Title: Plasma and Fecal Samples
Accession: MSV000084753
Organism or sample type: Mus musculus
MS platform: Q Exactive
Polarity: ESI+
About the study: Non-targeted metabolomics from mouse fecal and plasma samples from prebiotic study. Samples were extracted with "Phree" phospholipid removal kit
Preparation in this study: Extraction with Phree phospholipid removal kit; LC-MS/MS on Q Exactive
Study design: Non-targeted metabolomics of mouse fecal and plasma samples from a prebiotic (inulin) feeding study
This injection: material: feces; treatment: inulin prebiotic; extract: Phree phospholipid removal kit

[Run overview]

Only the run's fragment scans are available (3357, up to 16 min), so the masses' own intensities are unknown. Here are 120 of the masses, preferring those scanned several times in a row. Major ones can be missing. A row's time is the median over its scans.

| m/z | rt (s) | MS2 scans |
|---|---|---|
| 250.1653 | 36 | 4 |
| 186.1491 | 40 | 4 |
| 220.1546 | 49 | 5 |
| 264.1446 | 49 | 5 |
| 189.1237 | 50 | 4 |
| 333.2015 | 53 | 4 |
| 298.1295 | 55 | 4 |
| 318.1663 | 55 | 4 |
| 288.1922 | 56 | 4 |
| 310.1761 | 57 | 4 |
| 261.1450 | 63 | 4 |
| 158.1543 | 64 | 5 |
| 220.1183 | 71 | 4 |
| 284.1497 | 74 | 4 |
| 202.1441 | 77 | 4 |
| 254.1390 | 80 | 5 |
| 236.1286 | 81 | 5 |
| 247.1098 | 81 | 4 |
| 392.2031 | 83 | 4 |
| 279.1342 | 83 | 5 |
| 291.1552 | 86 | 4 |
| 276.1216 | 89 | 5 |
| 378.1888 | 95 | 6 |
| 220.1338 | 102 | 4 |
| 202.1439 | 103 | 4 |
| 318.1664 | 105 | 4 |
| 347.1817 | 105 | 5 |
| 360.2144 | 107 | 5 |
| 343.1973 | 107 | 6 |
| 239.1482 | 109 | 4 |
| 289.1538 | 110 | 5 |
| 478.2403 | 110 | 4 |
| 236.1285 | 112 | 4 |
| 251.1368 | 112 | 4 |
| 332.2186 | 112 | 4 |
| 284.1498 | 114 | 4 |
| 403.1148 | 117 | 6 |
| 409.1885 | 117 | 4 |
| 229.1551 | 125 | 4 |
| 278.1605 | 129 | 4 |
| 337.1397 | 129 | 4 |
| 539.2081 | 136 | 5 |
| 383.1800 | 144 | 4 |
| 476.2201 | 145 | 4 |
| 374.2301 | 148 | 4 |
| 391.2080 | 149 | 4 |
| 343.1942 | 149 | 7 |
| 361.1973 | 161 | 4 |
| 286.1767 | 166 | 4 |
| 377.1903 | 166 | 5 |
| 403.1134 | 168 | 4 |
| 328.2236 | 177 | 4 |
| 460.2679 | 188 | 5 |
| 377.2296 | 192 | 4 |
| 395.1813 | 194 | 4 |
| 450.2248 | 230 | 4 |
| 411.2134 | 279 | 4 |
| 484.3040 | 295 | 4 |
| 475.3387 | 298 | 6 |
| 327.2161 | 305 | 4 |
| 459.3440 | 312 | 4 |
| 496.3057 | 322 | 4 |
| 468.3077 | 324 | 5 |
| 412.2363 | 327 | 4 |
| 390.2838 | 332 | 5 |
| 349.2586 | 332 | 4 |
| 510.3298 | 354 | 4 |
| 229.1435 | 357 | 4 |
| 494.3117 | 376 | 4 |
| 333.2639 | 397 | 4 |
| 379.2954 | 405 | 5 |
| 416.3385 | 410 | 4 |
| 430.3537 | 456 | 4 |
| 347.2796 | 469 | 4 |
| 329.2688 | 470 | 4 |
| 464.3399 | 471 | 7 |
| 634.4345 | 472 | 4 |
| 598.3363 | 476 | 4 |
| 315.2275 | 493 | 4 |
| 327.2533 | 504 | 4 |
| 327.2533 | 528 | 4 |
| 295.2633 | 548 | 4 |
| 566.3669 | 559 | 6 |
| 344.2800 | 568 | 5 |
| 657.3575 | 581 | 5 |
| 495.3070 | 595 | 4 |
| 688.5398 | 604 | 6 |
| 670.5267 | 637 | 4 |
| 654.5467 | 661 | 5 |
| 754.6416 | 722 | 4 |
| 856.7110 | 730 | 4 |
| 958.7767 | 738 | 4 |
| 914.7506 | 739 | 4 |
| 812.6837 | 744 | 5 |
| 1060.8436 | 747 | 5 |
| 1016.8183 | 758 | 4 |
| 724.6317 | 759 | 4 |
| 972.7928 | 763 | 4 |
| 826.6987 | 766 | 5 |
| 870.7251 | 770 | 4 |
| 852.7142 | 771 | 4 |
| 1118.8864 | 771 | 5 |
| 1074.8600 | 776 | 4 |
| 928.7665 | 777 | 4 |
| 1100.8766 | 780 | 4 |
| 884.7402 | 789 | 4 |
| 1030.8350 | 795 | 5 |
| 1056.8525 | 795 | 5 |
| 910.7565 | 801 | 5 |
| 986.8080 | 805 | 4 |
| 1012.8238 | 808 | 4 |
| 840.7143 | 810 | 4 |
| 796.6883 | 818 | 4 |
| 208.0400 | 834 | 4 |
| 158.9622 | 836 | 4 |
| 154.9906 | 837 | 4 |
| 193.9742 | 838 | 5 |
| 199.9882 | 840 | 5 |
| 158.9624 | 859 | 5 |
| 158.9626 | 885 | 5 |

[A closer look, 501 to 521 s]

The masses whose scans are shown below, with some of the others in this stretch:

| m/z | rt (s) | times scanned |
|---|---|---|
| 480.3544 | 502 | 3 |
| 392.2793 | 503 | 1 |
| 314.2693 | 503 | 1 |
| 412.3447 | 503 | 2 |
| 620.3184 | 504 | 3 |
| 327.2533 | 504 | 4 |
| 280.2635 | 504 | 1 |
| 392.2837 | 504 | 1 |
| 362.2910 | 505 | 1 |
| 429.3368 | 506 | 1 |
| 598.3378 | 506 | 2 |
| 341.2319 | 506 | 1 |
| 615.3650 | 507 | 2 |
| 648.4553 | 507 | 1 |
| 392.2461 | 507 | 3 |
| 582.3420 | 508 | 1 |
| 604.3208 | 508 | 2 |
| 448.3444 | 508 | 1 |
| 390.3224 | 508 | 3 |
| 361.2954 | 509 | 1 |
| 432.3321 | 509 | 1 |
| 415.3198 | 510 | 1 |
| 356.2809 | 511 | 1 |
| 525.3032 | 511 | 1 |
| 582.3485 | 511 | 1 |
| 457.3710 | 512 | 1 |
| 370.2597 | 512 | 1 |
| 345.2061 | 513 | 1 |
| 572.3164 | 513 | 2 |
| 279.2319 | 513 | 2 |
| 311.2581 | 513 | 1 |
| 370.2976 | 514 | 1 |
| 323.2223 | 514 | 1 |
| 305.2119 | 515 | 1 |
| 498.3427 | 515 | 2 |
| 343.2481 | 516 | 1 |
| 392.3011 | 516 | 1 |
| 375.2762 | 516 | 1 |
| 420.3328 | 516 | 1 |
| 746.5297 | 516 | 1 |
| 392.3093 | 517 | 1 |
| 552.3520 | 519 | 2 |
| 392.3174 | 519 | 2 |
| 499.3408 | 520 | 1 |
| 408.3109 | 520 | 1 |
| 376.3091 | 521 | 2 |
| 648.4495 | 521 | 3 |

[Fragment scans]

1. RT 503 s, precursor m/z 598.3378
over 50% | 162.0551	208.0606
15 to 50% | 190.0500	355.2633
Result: Ranked ion formulas (unconfirmed): C34H48NO8+, score 0.80; C27H53NO11P+, score 0.09. If C34H48NO8+: fragment formulas: 355.2633 C24H35O2+, 208.0606 C10H10NO4+, 190.0500 C10H8NO3+, 162.0551 C9H8NO2+. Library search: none. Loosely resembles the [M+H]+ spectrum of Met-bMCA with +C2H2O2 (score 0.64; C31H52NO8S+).

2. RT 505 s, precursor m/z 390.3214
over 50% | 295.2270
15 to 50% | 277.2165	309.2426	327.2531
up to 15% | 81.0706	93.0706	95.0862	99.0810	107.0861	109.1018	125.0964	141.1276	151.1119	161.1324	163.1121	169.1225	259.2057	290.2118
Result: Ranked ion formulas (unconfirmed): C21H44NO5+, score 0.80. Top candidate: [M+NH4]+ of C21H40O5. If C21H44NO5+: fragment formulas: 327.2531 C19H35O4+, 309.2426 C19H33O3+, 295.2270 C18H31O3+, 277.2165 C18H29O2+, 259.2057 C18H27O+, 169.1225 C10H17O2+, 163.1121 C11H15O+, 151.1119 C10H15O+, 141.1276 C9H17O+, 125.0964 C8H13O+, 109.1018 C8H13+, 107.0861 C8H11+, 99.0810 C6H11O+, 95.0862 C7H11+, 93.0706 C7H9+, 81.0706 C6H9+. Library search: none.

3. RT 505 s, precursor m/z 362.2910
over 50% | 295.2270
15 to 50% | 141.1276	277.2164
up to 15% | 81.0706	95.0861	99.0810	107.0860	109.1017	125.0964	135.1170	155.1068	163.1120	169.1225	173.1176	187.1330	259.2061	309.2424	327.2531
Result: Likely formula C19H36O5 ([M+NH4]+, ion C19H40NO5+). Class: Fatty Acyls.
Peak assignments: 81.0706 = C6H9+; 95.0861 = C7H11+; 99.0810 = C6H11O+; 107.0860 = C8H11+; 109.1017 = C8H13+; 125.0964 = C8H13O+; 135.1170 = C10H15+; 141.1276 = C9H17O+; 155.1068 = C9H15O2+; 163.1120 = C11H15O+; 169.1225 = C10H17O2+; 173.1176 = C9H17O3+; 187.1330 = C10H19O3+; 259.2061 = C18H27O+; 277.2164 = C18H29O2+; 295.2270 = C18H31O3+; 309.2424 = C19H33O3+ (2 H2O + NH3 lost); 327.2531 = C19H35O4+ (H2O + NH3 lost)

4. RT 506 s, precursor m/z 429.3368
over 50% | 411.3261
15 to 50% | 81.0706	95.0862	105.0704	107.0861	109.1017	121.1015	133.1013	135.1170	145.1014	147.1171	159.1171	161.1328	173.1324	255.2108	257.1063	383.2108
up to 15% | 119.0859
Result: The ion is C28H45O3+.
Peak assignments: 81.0706 = C6H9+; 95.0862 = C7H11+; 105.0704 = C8H9+; 107.0861 = C8H11+; 109.1017 = C8H13+; 119.0859 = C9H11+; 121.1015 = C9H13+; 133.1013 = C10H13+; 135.1170 = C10H15+; 145.1014 = C11H13+; 147.1171 = C11H15+; 159.1171 = C12H15+; 161.1328 = C12H17+; 173.1324 = C13H17+; 255.2108 = C19H27+; 411.3261 = C28H43O2+ (H2O lost)
Chance of each structure for C28H44O3 [M+H]+: 0.13 CC(C=CC(C)C1CCC2C3CC=C4CC(O)CCC4(C)C3CCC12C)C(C)C(=O)O (in silico); 0.87 something else

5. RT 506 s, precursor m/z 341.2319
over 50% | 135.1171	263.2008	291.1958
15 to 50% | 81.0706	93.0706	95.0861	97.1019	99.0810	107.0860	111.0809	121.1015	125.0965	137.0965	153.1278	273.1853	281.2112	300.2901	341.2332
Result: Ion formula probably C19H33O5+.
Peak assignments: 81.0706 = C6H9+; 93.0706 = C7H9+; 95.0861 = C7H11+; 97.1019 = C7H13+; 99.0810 = C6H11O+; 107.0860 = C8H11+; 111.0809 = C7H11O+; 121.1015 = C9H13+; 125.0965 = C8H13O+; 135.1171 = C10H15+; 137.0965 = C9H13O+; 153.1278 = C10H17O+; 263.2008 = C17H27O2+ (C2H6O3 lost); 273.1853 = C18H25O2+; 281.2112 = C17H29O3+ (C2H4O2 lost); 291.1958 = C18H27O3+; 341.2332 = C19H33O5+ precursor

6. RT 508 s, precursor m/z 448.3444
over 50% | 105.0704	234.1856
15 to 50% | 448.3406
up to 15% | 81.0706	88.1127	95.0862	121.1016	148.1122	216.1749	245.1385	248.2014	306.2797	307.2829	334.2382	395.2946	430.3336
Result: Precursor loses H2O to 430.3336. Ranked ion formulas (unconfirmed): C27H46NO4+, score 0.79. If C27H46NO4+: fragment formulas: 430.3336 C27H44NO3+, 395.2946 C27H39O2+, 248.2014 C16H26NO+, 234.1856 C15H24NO+, 148.1122 C10H14N+, 105.0704 C8H9+, 88.1127 C5H14N+. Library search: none.

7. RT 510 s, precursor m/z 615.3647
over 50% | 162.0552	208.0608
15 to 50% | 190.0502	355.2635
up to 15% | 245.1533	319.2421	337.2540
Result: Ion formula probably C34H51N2O8+.
Peak assignments: 162.0552 = C9H8NO2+; 190.0502 = C10H8NO3+; 208.0608 = C10H10NO4+; 355.2635 = C24H35O2+

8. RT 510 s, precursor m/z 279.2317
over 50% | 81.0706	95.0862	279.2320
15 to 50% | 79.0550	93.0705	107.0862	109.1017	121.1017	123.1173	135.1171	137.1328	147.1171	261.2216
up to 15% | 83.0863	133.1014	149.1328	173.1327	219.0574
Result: The ion is C18H31O2+. Class: Fatty Acyls.
Peak assignments: 79.0550 = C6H7+; 81.0706 = C6H9+; 83.0863 = C6H11+; 93.0705 = C7H9+; 95.0862 = C7H11+; 107.0862 = C8H11+; 109.1017 = C8H13+; 121.1017 = C9H13+; 123.1173 = C9H15+; 133.1014 = C10H13+; 135.1171 = C10H15+; 137.1328 = C10H17+; 147.1171 = C11H15+; 149.1328 = C11H17+; 261.2216 = C18H29O+ (H2O lost); 279.2320 = C18H31O2+ precursor

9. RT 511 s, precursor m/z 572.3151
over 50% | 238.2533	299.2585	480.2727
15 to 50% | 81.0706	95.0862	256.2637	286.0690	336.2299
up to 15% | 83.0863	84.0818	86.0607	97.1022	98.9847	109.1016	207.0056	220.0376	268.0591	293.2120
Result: By mass alone: 109.1016 C8H13+, 97.1022 C7H13+, 95.0862 C7H11+, 86.0607 C4H8NO+, 84.0818 C5H10N+, 83.0863 C6H11+, 81.0706 C6H9+. Formula: undetermined. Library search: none.

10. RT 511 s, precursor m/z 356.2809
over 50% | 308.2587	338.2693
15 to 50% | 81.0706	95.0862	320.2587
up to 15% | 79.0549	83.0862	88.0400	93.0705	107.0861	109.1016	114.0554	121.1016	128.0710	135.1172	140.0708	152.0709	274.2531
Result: Likely formula C20H37NO4 ([M+H]+, ion C20H38NO4+).
Peak assignments: 79.0549 = C6H7+; 81.0706 = C6H9+; 83.0862 = C6H11+; 88.0400 = C3H6NO2+; 93.0705 = C7H9+; 95.0862 = C7H11+; 107.0861 = C8H11+; 109.1016 = C8H13+; 114.0554 = C5H8NO2+; 121.1016 = C9H13+; 128.0710 = C6H10NO2+; 135.1172 = C10H15+; 140.0708 = C7H10NO2+; 152.0709 = C8H10NO2+; 274.2531 = C19H32N+; 308.2587 = C19H34NO2+ (CH4O2 lost); 320.2587 = C20H34NO2+ (2 H2O lost); 338.2693 = C20H36NO3+ (H2O lost)

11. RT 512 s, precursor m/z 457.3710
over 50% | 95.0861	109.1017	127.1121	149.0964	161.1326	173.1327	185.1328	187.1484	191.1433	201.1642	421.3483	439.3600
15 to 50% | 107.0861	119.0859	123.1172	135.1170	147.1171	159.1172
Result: Precursor loses H2O to 439.3600. Ranked ion formulas (unconfirmed): C27H53O3S+, score 0.57. Top candidate: [M+H]+ of C27H52O3S. If C27H53O3S+: fragment formulas: 439.3600 C27H51O2S+, 201.1642 C15H21+, 191.1433 C13H19O+, 187.1484 C14H19+, 185.1328 C14H17+, 173.1327 C13H17+, 161.1326 C12H17+, 159.1172 C12H15+, 149.0964 C10H13O+, 147.1171 C11H15+, 135.1170 C10H15+, 127.1121 C8H15O+, 123.1172 C9H15+, 119.0859 C9H11+, 109.1017 C8H13+, 107.0861 C8H11+, 95.0861 C7H11+. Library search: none.

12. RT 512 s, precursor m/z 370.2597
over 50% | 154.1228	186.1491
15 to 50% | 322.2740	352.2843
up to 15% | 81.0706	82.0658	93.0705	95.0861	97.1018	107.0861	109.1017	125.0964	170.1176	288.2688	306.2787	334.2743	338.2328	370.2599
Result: Likely formula C20H35NO5 ([M+H]+, ion C20H36NO5+).
Peak assignments: 81.0706 = C6H9+; 82.0658 = C5H8N+; 95.0861 = C7H11+; 97.1018 = C7H13+; 107.0861 = C8H11+; 109.1017 = C8H13+; 125.0964 = C8H13O+; 154.1228 = C9H16NO+; 186.1491 = C10H20NO2+; 338.2328 = C19H32NO4+ (CH4O lost); 370.2599 = C20H36NO5+ precursor

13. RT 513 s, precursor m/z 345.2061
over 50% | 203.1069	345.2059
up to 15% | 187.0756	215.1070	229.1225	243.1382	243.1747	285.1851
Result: The ion is C21H29O4+.
Peak assignments: 187.0756 = C12H11O2+; 203.1069 = C13H15O2+; 215.1070 = C14H15O2+; 229.1225 = C15H17O2+; 243.1382 = C16H19O2+; 243.1747 = C17H23O+; 285.1851 = C19H25O2+ (C2H4O2 lost); 345.2059 = C21H29O4+ precursor

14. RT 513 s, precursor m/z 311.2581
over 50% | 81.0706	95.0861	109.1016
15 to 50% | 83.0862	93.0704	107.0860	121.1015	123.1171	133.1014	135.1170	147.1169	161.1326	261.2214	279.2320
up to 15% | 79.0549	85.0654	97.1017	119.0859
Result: The ion is C19H35O3+.
Peak assignments: 79.0549 = C6H7+; 81.0706 = C6H9+; 83.0862 = C6H11+; 85.0654 = C5H9O+; 93.0704 = C7H9+; 95.0861 = C7H11+; 97.1017 = C7H13+; 107.0860 = C8H11+; 109.1016 = C8H13+; 119.0859 = C9H11+; 121.1015 = C9H13+; 123.1171 = C9H15+; 133.1014 = C10H13+; 135.1170 = C10H15+; 147.1169 = C11H15+; 161.1326 = C12H17+; 261.2214 = C18H29O+; 279.2320 = C18H31O2+ (CH4O lost)

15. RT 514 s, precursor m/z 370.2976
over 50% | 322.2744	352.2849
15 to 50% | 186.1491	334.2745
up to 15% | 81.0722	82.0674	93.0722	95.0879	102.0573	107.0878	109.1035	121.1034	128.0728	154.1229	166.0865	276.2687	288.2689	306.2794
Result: Ion formula probably C21H40NO4+.
Peak assignments: 154.1229 = C9H16NO+; 166.0865 = C9H12NO2+; 186.1491 = C10H20NO2+; 276.2687 = C19H34N+ (C2H6O4 lost); 288.2689 = C20H34N+; 306.2794 = C20H36NO+ (CH2O2 + H2O lost); 322.2744 = C20H36NO2+ (CH4O2 lost); 334.2745 = C21H36NO2+ (2 H2O lost); 352.2849 = C21H38NO3+ (H2O lost)

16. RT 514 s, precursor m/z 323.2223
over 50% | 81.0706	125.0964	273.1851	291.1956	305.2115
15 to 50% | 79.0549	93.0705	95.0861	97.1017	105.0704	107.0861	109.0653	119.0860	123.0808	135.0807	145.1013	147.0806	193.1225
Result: The ion is C19H31O4+.
Peak assignments: 79.0549 = C6H7+; 81.0706 = C6H9+; 93.0705 = C7H9+; 95.0861 = C7H11+; 97.1017 = C7H13+; 105.0704 = C8H9+; 107.0861 = C8H11+; 109.0653 = C7H9O+; 119.0860 = C9H11+; 123.0808 = C8H11O+; 125.0964 = C8H13O+; 135.0807 = C9H11O+; 145.1013 = C11H13+; 147.0806 = C10H11O+; 193.1225 = C12H17O2+; 273.1851 = C18H25O2+; 291.1956 = C18H27O3+ (CH4O lost); 305.2115 = C19H29O3+ (H2O lost)

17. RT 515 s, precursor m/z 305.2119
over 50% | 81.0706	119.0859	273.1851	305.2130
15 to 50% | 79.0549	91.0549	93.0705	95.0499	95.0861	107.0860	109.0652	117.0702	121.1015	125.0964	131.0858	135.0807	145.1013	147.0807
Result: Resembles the [M+H-H2O]+ spectrum of FA 18:3;O2 (m/z 293.2111); the precursor differs by +C. (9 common, 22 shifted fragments) That gives C19H29O3+. The scaffold is a hypothesis.
Peak assignments: 79.0549 = C6H7+; 81.0706 = C6H9+; 91.0549 = C7H7+; 93.0705 = C7H9+; 95.0499 = C6H7O+; 95.0861 = C7H11+; 107.0860 = C8H11+; 109.0652 = C7H9O+; 117.0702 = C9H9+; 119.0859 = C9H11+; 121.1015 = C9H13+; 125.0964 = C8H13O+; 131.0858 = C10H11+; 135.0807 = C9H11O+; 145.1013 = C11H13+; 147.0807 = C10H11O+; 305.2130 = C19H29O3+ precursor

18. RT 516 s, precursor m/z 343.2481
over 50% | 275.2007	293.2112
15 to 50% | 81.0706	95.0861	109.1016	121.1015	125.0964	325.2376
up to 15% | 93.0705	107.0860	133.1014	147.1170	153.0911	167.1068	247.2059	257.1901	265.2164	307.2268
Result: Likely formula C19H34O5 ([M+H]+, ion C19H35O5+).
Peak assignments: 81.0706 = C6H9+; 93.0705 = C7H9+; 95.0861 = C7H11+; 107.0860 = C8H11+; 109.1016 = C8H13+; 121.1015 = C9H13+; 125.0964 = C8H13O+; 133.1014 = C10H13+; 147.1170 = C11H15+; 153.0911 = C9H13O2+; 167.1068 = C10H15O2+; 247.2059 = C17H27O+; 257.1901 = C18H25O+; 265.2164 = C17H29O2+ (C2H6O3 lost); 275.2007 = C18H27O2+; 293.2112 = C18H29O3+; 307.2268 = C19H31O3+ (2 H2O lost); 325.2376 = C19H33O4+ (H2O lost)
Chance of each structure for C19H34O5 [M+H]+: 0.09 13-Hydroxy-9-methoxy-10-oxo-11-octadecenoic acid, CCCCCC(O)C=CC(=O)C(CCCCCCCC(=O)O)OC; 0.91 something else

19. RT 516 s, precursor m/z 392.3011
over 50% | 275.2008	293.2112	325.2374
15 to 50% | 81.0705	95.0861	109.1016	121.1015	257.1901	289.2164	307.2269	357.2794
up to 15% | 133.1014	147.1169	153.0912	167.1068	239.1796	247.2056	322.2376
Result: Likely formula C20H38O6 ([M+NH4]+, ion C20H42NO6+).
Peak assignments: 81.0705 = C6H9+; 95.0861 = C7H11+; 109.1016 = C8H13+; 121.1015 = C9H13+; 133.1014 = C10H13+; 147.1169 = C11H15+; 153.0912 = C9H13O2+; 167.1068 = C10H15O2+; 247.2056 = C17H27O+; 275.2008 = C18H27O2+; 289.2164 = C19H29O2+; 293.2112 = C18H29O3+; 307.2269 = C19H31O3+; 322.2376 = C19H32NO3+; 325.2374 = C19H33O4+
Chance of each structure for C20H38O6 [M+NH4]+: 0.20 Dimethyl (+/-)-phloionate, COC(=O)CCCCCCCC(O)C(O)CCCCCCCC(=O)OC; 0.80 something else

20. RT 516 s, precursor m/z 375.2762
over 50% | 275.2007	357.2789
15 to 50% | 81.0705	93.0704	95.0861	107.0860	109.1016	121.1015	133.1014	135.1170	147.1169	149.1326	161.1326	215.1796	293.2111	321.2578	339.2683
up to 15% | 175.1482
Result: Ion formula probably C20H39O6+. This ion alone may not settle the call.
Peak assignments: 81.0705 = C6H9+; 93.0704 = C7H9+; 95.0861 = C7H11+; 107.0860 = C8H11+; 109.1016 = C8H13+; 121.1015 = C9H13+; 133.1014 = C10H13+; 135.1170 = C10H15+; 147.1169 = C11H15+; 149.1326 = C11H17+; 161.1326 = C12H17+; 175.1482 = C13H19+; 275.2007 = C18H27O2+; 293.2111 = C18H29O3+

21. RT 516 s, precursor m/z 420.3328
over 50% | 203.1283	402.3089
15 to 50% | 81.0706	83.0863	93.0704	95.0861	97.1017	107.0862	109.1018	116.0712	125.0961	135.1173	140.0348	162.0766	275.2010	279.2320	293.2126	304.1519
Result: By mass alone: 140.0348 C6H6NO3+, 135.1173 C10H15+, 116.0712 C5H10NO2+, 109.1018 C8H13+, 107.0862 C8H11+, 97.1017 C7H13+, 95.0861 C7H11+, 93.0704 C7H9+, 83.0863 C6H11+, 81.0706 C6H9+. Formula: undetermined. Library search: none.

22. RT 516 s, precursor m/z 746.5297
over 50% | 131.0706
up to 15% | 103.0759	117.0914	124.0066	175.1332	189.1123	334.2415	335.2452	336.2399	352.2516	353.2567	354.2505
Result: Likely formula C36H72O14 ([M+NH4]+, ion C36H76NO14+).
Peak assignments: 103.0759 = C5H11O2+; 117.0914 = C6H13O2+; 131.0706 = C6H11O3+; 175.1332 = C9H19O3+; 189.1123 = C9H17O4+; 354.2505 = C16H36NO7+
Chance of each structure for C36H72O14 [M+NH4]+: 0.10 CC(O)COC(C)COC(C)COC(C)COC(C)COC(C)COC(C)COC(C)COC(C)COC(C)COC(C)COC(C)C(=O)O (in silico); 0.05 CC(O)COC(C)COC(C)COC(C)COC(C)COC(C)COC(C)COC(C)COC(C)COC(C)COC(C)COCCC(=O)O; 0.85 something else

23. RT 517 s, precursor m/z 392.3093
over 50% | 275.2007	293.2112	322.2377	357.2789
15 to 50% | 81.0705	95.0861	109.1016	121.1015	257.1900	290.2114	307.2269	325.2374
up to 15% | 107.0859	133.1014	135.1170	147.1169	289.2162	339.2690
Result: By mass alone: 147.1169 C11H15+, 135.1170 C10H15+, 133.1014 C10H13+, 121.1015 C9H13+, 109.1016 C8H13+, 107.0859 C8H11+, 95.0861 C7H11+, 81.0705 C6H9+. Formula: undetermined. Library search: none.

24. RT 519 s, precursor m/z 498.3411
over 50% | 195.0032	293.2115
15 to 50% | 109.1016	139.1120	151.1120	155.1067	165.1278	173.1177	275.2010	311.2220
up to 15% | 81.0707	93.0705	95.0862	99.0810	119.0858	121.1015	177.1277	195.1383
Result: Ion formula probably C27H48NO7+.
Peak assignments: 81.0707 = C6H9+; 93.0705 = C7H9+; 95.0862 = C7H11+; 99.0810 = C6H11O+; 109.1016 = C8H13+; 119.0858 = C9H11+; 121.1015 = C9H13+; 139.1120 = C9H15O+; 151.1120 = C10H15O+; 155.1067 = C9H15O2+; 165.1278 = C11H17O+; 173.1177 = C9H17O3+; 177.1277 = C12H17O+; 195.1383 = C12H19O2+; 275.2010 = C18H27O2+; 293.2115 = C18H29O3+; 311.2220 = C18H31O4+

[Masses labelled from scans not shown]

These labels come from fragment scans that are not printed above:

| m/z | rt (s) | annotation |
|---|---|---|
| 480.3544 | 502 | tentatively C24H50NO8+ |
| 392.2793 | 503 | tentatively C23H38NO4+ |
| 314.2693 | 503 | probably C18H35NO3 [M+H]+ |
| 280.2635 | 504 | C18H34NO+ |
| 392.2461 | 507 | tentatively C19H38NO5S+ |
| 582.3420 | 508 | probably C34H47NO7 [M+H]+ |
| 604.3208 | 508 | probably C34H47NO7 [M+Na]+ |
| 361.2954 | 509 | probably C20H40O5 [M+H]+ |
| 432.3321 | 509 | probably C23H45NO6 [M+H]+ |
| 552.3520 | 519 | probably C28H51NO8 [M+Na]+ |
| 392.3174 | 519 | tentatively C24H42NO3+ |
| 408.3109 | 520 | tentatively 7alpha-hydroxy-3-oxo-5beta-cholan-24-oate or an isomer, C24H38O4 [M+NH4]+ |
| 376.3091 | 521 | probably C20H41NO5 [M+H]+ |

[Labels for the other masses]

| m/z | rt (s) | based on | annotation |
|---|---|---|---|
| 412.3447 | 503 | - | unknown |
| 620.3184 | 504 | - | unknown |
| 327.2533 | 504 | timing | probably [M+H-H2O]+ of the molecule that gives 362.2910 (C19H36O5) |
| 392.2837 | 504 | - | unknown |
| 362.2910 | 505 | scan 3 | probably C19H36O5 [M+NH4]+ |
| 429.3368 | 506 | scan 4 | C28H45O3+ |
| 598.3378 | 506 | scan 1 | unknown |
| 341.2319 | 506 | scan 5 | tentatively C19H33O5+ |
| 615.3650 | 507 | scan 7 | tentatively C34H51N2O8+ |
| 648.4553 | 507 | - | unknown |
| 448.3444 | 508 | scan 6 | unknown |
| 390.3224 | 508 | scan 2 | unknown |
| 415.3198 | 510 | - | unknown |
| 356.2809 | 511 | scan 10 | probably C20H37NO4 [M+H]+ |
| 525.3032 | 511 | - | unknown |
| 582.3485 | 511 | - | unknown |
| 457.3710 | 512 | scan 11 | unknown |
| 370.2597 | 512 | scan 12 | probably C20H35NO5 [M+H]+ |
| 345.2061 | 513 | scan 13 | C21H29O4+ |
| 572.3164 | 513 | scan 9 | unknown |
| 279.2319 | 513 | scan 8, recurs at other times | C18H31O2+ (perhaps background, or a peak's tail) |
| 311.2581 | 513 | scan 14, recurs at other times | C19H35O3+ (perhaps background, or a peak's tail) |
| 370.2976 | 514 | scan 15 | tentatively C21H40NO4+ |
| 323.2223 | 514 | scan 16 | C19H31O4+ |
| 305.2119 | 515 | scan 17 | C19H29O3+ |
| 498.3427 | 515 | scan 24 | tentatively C27H48NO7+ |
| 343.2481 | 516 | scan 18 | probably C19H34O5 [M+H]+ |
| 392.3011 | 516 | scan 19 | probably C20H38O6 [M+NH4]+ |
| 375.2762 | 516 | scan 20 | tentatively C20H39O6+ |
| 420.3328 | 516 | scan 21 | unknown |
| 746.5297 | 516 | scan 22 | probably C36H72O14 [M+NH4]+ |
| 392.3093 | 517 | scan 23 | unknown |
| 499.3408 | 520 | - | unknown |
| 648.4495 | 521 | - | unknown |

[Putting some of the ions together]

- At 505 s, 2 masses probably come from one molecule, C19H36O5: 362.2910 [M+NH4]+ and 327.2533 [M+H-H2O]+.